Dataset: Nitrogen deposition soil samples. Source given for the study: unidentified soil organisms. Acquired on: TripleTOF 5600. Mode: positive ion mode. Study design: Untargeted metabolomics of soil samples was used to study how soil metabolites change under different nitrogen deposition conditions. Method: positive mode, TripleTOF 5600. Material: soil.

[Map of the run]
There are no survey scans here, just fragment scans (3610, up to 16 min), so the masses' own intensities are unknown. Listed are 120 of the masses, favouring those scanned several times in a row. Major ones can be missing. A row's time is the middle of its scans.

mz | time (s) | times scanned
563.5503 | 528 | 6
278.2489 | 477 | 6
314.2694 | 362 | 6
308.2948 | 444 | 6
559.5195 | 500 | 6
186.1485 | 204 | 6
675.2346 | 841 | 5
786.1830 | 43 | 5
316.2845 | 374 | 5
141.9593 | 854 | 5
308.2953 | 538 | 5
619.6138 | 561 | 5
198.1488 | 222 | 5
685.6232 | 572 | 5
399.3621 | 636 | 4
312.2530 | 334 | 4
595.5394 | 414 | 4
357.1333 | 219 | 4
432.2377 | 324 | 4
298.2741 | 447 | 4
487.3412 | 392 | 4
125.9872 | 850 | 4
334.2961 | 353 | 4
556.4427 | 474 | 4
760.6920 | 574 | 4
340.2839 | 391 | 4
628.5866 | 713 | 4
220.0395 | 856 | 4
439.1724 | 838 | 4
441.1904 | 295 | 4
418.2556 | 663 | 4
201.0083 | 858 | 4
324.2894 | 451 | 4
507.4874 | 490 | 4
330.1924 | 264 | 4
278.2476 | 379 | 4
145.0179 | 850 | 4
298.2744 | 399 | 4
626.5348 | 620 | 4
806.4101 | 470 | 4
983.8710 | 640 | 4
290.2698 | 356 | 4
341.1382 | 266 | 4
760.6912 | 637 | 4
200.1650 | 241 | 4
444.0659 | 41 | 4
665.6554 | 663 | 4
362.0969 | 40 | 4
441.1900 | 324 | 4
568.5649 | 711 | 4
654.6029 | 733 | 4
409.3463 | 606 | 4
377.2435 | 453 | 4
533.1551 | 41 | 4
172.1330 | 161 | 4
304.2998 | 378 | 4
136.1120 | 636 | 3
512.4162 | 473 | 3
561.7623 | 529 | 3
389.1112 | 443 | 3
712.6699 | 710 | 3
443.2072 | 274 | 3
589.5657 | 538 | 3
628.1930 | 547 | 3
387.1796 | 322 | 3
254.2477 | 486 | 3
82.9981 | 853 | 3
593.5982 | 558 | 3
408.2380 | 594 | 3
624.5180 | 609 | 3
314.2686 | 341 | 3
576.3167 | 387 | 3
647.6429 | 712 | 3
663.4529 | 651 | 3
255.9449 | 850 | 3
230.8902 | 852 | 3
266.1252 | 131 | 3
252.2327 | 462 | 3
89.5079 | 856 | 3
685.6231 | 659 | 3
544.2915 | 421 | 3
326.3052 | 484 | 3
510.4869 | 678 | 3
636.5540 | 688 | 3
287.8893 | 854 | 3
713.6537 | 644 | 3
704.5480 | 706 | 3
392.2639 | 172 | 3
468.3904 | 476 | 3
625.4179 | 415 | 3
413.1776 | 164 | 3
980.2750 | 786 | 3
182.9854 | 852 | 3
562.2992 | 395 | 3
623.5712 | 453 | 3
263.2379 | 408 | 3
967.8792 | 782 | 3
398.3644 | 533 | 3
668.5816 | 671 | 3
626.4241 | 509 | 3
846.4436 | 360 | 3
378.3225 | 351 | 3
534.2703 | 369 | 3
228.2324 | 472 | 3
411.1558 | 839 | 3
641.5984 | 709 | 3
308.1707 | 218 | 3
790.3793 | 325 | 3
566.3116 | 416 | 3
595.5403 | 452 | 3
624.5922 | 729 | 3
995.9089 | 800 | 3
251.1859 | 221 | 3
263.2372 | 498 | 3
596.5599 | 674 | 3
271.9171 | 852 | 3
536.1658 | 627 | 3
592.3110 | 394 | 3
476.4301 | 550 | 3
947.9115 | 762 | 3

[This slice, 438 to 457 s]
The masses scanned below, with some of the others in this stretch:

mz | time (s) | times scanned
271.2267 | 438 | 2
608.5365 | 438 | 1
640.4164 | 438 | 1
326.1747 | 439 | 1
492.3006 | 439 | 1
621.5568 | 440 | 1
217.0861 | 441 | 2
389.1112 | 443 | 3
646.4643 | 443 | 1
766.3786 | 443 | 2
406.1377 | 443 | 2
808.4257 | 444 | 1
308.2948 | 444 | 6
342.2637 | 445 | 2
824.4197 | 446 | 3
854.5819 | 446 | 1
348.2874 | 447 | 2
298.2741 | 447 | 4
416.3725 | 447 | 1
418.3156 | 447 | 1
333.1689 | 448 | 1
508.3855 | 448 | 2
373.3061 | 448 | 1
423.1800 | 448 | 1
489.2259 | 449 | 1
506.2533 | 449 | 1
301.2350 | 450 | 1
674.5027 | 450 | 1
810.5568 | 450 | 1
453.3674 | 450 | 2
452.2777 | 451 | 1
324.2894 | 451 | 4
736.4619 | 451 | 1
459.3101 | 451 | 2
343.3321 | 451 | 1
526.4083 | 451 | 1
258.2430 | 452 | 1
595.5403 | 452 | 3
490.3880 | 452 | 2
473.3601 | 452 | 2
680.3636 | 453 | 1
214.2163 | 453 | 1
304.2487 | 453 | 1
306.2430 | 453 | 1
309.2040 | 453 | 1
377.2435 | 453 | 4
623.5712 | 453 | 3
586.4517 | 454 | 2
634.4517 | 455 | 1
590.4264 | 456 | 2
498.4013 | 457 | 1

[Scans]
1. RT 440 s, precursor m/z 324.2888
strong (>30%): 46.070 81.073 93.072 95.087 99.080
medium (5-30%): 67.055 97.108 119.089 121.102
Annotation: Ion formula C20H38NO2+; adduct and structure open.

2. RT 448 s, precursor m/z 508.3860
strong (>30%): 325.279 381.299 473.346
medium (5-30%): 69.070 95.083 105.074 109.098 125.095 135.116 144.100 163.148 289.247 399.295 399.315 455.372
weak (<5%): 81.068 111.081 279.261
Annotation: Precursor loses H2O + NH3 to 473.346. Small ions: 69.070 C5H9+.

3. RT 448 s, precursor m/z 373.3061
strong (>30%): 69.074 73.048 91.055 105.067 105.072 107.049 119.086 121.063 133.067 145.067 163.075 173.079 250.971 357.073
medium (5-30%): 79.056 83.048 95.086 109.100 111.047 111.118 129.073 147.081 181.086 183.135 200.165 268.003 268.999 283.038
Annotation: Small ions: 119.086 C9H11+, 111.118 C8H15+, 95.086 C7H11+, 91.055 C7H7+. Possible markers: 91.055 (benzyl or tropylium).

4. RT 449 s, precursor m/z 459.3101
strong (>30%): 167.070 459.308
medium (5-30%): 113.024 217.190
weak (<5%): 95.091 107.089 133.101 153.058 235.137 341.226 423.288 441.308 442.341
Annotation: C28H43O5+; most likely C28H42O5 as [M+H]+. No structure assigned. A better scan would help confirm this.
Chance of each structure for C28H42O5 [M+H]+:
- C=C1CCC2C(C)(CC(O)C=C(C)C)C(O)CCC2(C)C1Cc1c(OC)oc(C)c(C)c1=O, p=0.07
- candelalide C, C=C1CCC2C3(C)CCC(C(C)(C)O)OC3CCC2(C)C1Cc1c(OC)oc(C)c(C)c1=O, p=0.05
- not listed, p=0.88
Annotated peaks:
- 113.024: C5H5O3+
- 133.101: C10H13+
- 167.070: C9H11O3+
- 341.226: C26H29+
- 423.288: C28H39O3+ loss of 2 H2O
- 459.308: precursor

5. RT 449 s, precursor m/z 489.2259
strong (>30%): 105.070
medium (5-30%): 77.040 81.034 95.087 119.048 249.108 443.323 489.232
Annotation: Ion formula C30H33O6+; adduct and structure open. Another ion of the same compound would help confirm this.
Annotated peaks:
- 81.034: C5H5O+
- 95.087: C7H11+
- 105.070: C8H9+
- 489.232: precursor

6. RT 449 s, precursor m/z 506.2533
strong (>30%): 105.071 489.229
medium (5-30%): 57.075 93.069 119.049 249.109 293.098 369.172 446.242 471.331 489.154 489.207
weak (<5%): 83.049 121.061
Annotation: C30H36NO6+; most likely C30H32O6 as [M+NH4]+. No structure assigned.
Chance of each structure for C30H32O6 [M+NH4]+:
- Cc1ccc(C2OCC(C3OC(c4ccc(C)cc4)OC4COC(c5ccc(C)cc5)OC43)O2)cc1, p=0.11
- not listed, p=0.89
Annotated peaks:
- 83.049: C5H7O+
- 93.069: C7H9+
- 105.071: C8H9+
- 119.049: C8H7O+
- 489.229: C30H33O6+ loss of NH3

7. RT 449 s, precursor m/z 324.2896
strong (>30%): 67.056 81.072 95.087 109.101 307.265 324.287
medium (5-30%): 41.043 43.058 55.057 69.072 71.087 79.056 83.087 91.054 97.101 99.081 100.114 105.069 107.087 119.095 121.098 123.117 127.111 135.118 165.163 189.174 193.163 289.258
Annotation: C20H38NO2+; most likely C20H34O2 as [M+NH4]+. No structure assigned.
Annotated peaks:
- 71.087: C5H11+
- 91.054: C7H7+
- 95.087: C7H11+
- 97.101: C7H13+
- 99.081: C6H11O+
- 105.069: C8H9+
- 109.101: C8H13+
- 123.117: C9H15+
- 127.111: C8H15O+ loss of C12H23NO
- 135.118: C10H15+ loss of C10H23NO2
- 165.163: C12H21+ loss of C8H17NO2
- 307.265: C20H35O2+ loss of NH3
- 324.287: precursor

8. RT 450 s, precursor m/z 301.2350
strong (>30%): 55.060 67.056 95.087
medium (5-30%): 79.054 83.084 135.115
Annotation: Ion formula probably C17H33O4+. Another ion of the same compound would help confirm this.

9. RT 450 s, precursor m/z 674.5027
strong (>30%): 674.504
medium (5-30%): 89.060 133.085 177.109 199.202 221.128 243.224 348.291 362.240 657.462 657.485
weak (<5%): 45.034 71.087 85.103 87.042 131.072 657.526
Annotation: Ion formula probably C33H72NO12+. A better scan would help confirm this.

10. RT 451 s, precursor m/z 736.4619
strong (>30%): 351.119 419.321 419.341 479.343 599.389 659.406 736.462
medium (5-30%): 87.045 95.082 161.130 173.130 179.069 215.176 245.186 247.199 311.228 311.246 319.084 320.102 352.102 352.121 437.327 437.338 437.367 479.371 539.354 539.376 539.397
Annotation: Ion formula C40H66NO11+; adduct and structure open. A better scan would help confirm this.
Annotated peaks:
- 87.045: C4H7O2+
- 179.069: C10H11O3+
- 351.119: C28H15+
- 352.102: C16H18NO8+
- 437.327: C26H45O5+
- 437.338: C30H45O2+
- 479.371: C29H51O5+
- 539.354: C30H51O8+ loss of C10H15NO3
- 599.389: C36H55O7+ loss of C4H11NO4
- 736.462: precursor

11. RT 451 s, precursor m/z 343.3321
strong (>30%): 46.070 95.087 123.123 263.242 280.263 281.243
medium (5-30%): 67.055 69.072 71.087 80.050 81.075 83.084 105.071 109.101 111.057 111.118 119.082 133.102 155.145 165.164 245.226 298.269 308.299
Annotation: Small ions: 133.102 C10H13+, 105.071 C8H9+, 95.087 C7H11+, 80.050 C5H6N+, 67.055 C5H7+.

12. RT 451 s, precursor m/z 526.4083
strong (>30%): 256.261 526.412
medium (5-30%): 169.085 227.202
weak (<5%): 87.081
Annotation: Small ions: 87.081 C5H11O+. Ranked ion formulas (unconfirmed): C30H56NO6+ 0.30.

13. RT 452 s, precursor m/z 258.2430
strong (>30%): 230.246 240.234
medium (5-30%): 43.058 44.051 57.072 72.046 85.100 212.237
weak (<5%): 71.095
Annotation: C15H32NO2+; most likely C15H31NO2 as [M+H]+. No structure assigned.
Annotated peaks:
- 85.100: C6H13+ loss of C9H19NO2
- 212.237: C14H30N+ loss of CH2O2
- 230.246: C14H32NO+ loss of CO
- 240.234: C15H30NO+ loss of H2O

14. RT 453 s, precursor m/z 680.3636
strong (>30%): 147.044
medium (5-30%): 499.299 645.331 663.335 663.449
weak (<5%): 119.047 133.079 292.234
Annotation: Ion formula probably C35H54NO12+.
Annotated peaks:
- 147.044: C9H7O2+
- 645.331: C35H49O11+ loss of H2O + NH3
- 663.335: C35H51O12+ loss of NH3

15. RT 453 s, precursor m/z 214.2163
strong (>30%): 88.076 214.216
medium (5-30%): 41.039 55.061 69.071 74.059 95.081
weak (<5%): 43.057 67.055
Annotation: [M+H]+ of C13H27NO; probably Tridecanamide, CCCCCCCCCCCCC(N)=O or a near isomer.
Annotated peaks:
- 41.039: C3H5+ loss of C10H23NO
- 67.055: C5H7+
- 74.059: C3H8NO+ loss of C10H20
- 88.076: C4H10NO+ loss of C9H18
- 214.216: precursor

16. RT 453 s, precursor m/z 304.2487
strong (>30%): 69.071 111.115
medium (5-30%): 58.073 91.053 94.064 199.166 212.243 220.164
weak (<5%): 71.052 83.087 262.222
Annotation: Ion formula C16H34NO4+; adduct and structure open. Another ion of the same compound would help confirm this. Some main peaks are unassigned, so the spectrum may be mixed.

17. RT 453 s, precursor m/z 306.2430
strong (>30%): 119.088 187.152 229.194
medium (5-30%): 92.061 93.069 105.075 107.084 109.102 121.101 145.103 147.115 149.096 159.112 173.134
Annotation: Ion formula probably C19H32NO2+.
Annotated peaks:
- 93.069: C7H9+
- 107.084: C8H11+ loss of C11H21NO2
- 109.102: C8H13+ loss of C11H19NO2
- 121.101: C9H13+ loss of C10H19NO2
- 149.096: C10H13O+ loss of C9H19NO
- 173.134: C13H17+ loss of C6H15NO2
- 229.194: C17H25+ loss of C2H7NO2

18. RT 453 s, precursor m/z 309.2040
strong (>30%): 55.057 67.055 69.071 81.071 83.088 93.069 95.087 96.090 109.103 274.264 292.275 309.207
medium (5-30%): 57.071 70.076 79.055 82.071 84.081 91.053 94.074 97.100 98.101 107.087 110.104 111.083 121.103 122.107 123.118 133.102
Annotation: Small ions: 133.102 C10H13+, 123.118 C9H15+, 97.100 C7H13+, 95.087 C7H11+, 84.081 C5H10N+, 81.071 C6H9+, 79.055 C6H7+, 69.071 C5H9+, 67.055 C5H7+, 57.071 C4H9+. Possible markers: 84.081 (lysine or pipecolate immonium).

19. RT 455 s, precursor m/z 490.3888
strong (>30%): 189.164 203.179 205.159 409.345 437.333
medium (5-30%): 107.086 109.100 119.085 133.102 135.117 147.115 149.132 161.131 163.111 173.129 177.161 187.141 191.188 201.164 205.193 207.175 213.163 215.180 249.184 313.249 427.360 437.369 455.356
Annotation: C30H52NO4+; most likely C30H48O4 as [M+NH4]+. No structure assigned. Likely class: Prenol lipids.
Chance of each structure for C30H48O4 [M+NH4]+:
- Maslinic acid, CC1(C)CCC2(C(=O)O)CCC3(C)C(=CCC4C5(C)CC(O)C(O)C(C)(C)C5CCC43C)C2C1, p=0.19
- Corosolic acid, CC1CCC2(C(=O)O)CCC3(C)C(=CCC4C5(C)CC(O)C(O)C(C)(C)C5CCC43C)C2C1C, p=0.12
- Hederagenin, CC1(C)CCC2(C(=O)O)CCC3(C)C(=CCC4C5(C)CCC(O)C(C)(CO)C5CCC43C)C2C1, p=0.05
- not listed, p=0.64
Annotated peaks:
- 107.086: C8H11+
- 109.100: C8H13+
- 119.085: C9H11+
- 133.102: C10H13+
- 135.117: C10H15+
- 149.132: C11H17+
- 161.131: C12H17+
- 163.111: C11H15O+
- 189.164: C14H21+
- 201.164: C15H21+
- 203.179: C15H23+
- 205.159: C14H21O+
- 207.175: C14H23O+
- 213.163: C16H21+
- 215.180: C16H23+
- 249.184: C16H25O2+
- 409.345: C29H45O+
- 427.360: C29H47O2+ loss of CH5NO2
- 455.356: C30H47O3+ loss of H2O + NH3

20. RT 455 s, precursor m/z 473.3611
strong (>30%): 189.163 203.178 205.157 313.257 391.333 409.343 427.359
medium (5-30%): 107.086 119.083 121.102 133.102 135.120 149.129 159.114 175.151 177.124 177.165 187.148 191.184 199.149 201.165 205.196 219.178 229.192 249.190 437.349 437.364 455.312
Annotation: Appears at about the same time as scan 19, and together they fit one molecule, C30H48O4, as [M+NH4]+ there and [M+H]+ here. The ion is then C30H49O4+.
Chance of each structure for C30H48O4 [M+H]+:
- Maslinic acid, CC1(C)CCC2(C(=O)O)CCC3(C)C(=CCC4C5(C)CC(O)C(O)C(C)(C)C5CCC43C)C2C1, p=0.25
- Corosolic acid, CC1CCC2(C(=O)O)CCC3(C)C(=CCC4C5(C)CC(O)C(O)C(C)(C)C5CCC43C)C2C1C, p=0.06
- Pomolic acid, CC1CCC2(C(=O)O)CCC3(C)C(=CCC4C5(C)CCC(O)C(C)(C)C5CCC43C)C2C1(C)O, p=0.04
- not listed, p=0.65
Annotated peaks:
- 107.086: C8H11+
- 121.102: C9H13+
- 133.102: C10H13+
- 177.165: C13H21+
- 187.148: C14H19+
- 189.163: C14H21+
- 199.149: C15H19+
- 201.165: C15H21+
- 203.178: C15H23+
- 205.157: C14H21O+
- 205.196: C15H25+
- 391.333: C29H43+
- 427.359: C29H47O2+ loss of CH2O2

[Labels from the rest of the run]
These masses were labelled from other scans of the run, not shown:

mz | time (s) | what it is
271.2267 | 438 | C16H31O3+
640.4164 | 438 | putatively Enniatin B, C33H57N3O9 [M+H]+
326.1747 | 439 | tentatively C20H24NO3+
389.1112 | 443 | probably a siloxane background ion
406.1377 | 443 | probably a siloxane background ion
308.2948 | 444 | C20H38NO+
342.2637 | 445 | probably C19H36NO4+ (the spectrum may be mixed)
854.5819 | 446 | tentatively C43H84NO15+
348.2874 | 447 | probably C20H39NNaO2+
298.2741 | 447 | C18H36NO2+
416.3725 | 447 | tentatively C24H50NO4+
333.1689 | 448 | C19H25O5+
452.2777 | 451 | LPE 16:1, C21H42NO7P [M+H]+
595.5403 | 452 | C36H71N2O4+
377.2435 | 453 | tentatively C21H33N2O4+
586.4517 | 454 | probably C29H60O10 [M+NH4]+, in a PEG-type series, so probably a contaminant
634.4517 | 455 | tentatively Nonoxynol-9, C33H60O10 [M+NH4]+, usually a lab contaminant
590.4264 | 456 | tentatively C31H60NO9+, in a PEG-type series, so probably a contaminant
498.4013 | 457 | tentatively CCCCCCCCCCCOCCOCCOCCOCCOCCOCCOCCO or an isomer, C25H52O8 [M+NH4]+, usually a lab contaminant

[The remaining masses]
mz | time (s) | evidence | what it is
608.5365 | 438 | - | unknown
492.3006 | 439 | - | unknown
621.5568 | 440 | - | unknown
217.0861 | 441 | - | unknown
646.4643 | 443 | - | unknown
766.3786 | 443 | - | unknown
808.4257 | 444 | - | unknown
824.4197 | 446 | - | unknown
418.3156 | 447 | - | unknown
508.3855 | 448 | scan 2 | unknown
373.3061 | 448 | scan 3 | unknown
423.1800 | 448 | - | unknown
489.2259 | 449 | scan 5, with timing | probably [M+H]+ of the molecule that gives 506.2533 (C30H32O6)
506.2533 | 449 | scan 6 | probably C30H32O6 [M+NH4]+
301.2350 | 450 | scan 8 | tentatively C17H33O4+
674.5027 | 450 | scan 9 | tentatively C33H72NO12+
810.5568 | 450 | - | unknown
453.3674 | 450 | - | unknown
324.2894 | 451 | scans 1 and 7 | probably C20H34O2 [M+NH4]+
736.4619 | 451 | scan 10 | probably C40H66NO11+
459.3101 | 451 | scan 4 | probably C28H42O5 [M+H]+
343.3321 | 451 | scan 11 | unknown
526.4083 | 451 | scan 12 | unknown
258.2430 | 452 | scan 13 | probably C15H31NO2 [M+H]+
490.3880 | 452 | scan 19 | probably C30H48O4 [M+NH4]+
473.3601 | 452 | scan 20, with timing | probably [M+H]+ of the molecule that gives 490.3880 (C30H48O4)
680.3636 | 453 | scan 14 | tentatively C35H54NO12+
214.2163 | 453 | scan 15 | likely Tridecanamide or an isomer, C13H27NO [M+H]+
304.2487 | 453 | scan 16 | probably C16H34NO4+ (the spectrum may be mixed)
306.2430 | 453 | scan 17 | tentatively C19H32NO2+
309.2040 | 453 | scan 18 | unknown
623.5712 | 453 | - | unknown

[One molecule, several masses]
- At 449 s, 2 masses probably come from one molecule, C30H32O6: 506.2533 [M+NH4]+ and 489.2259 [M+H]+.
- At 452 s, 2 masses probably come from one molecule, C30H48O4: 490.3880 [M+NH4]+ and 473.3601 [M+H]+.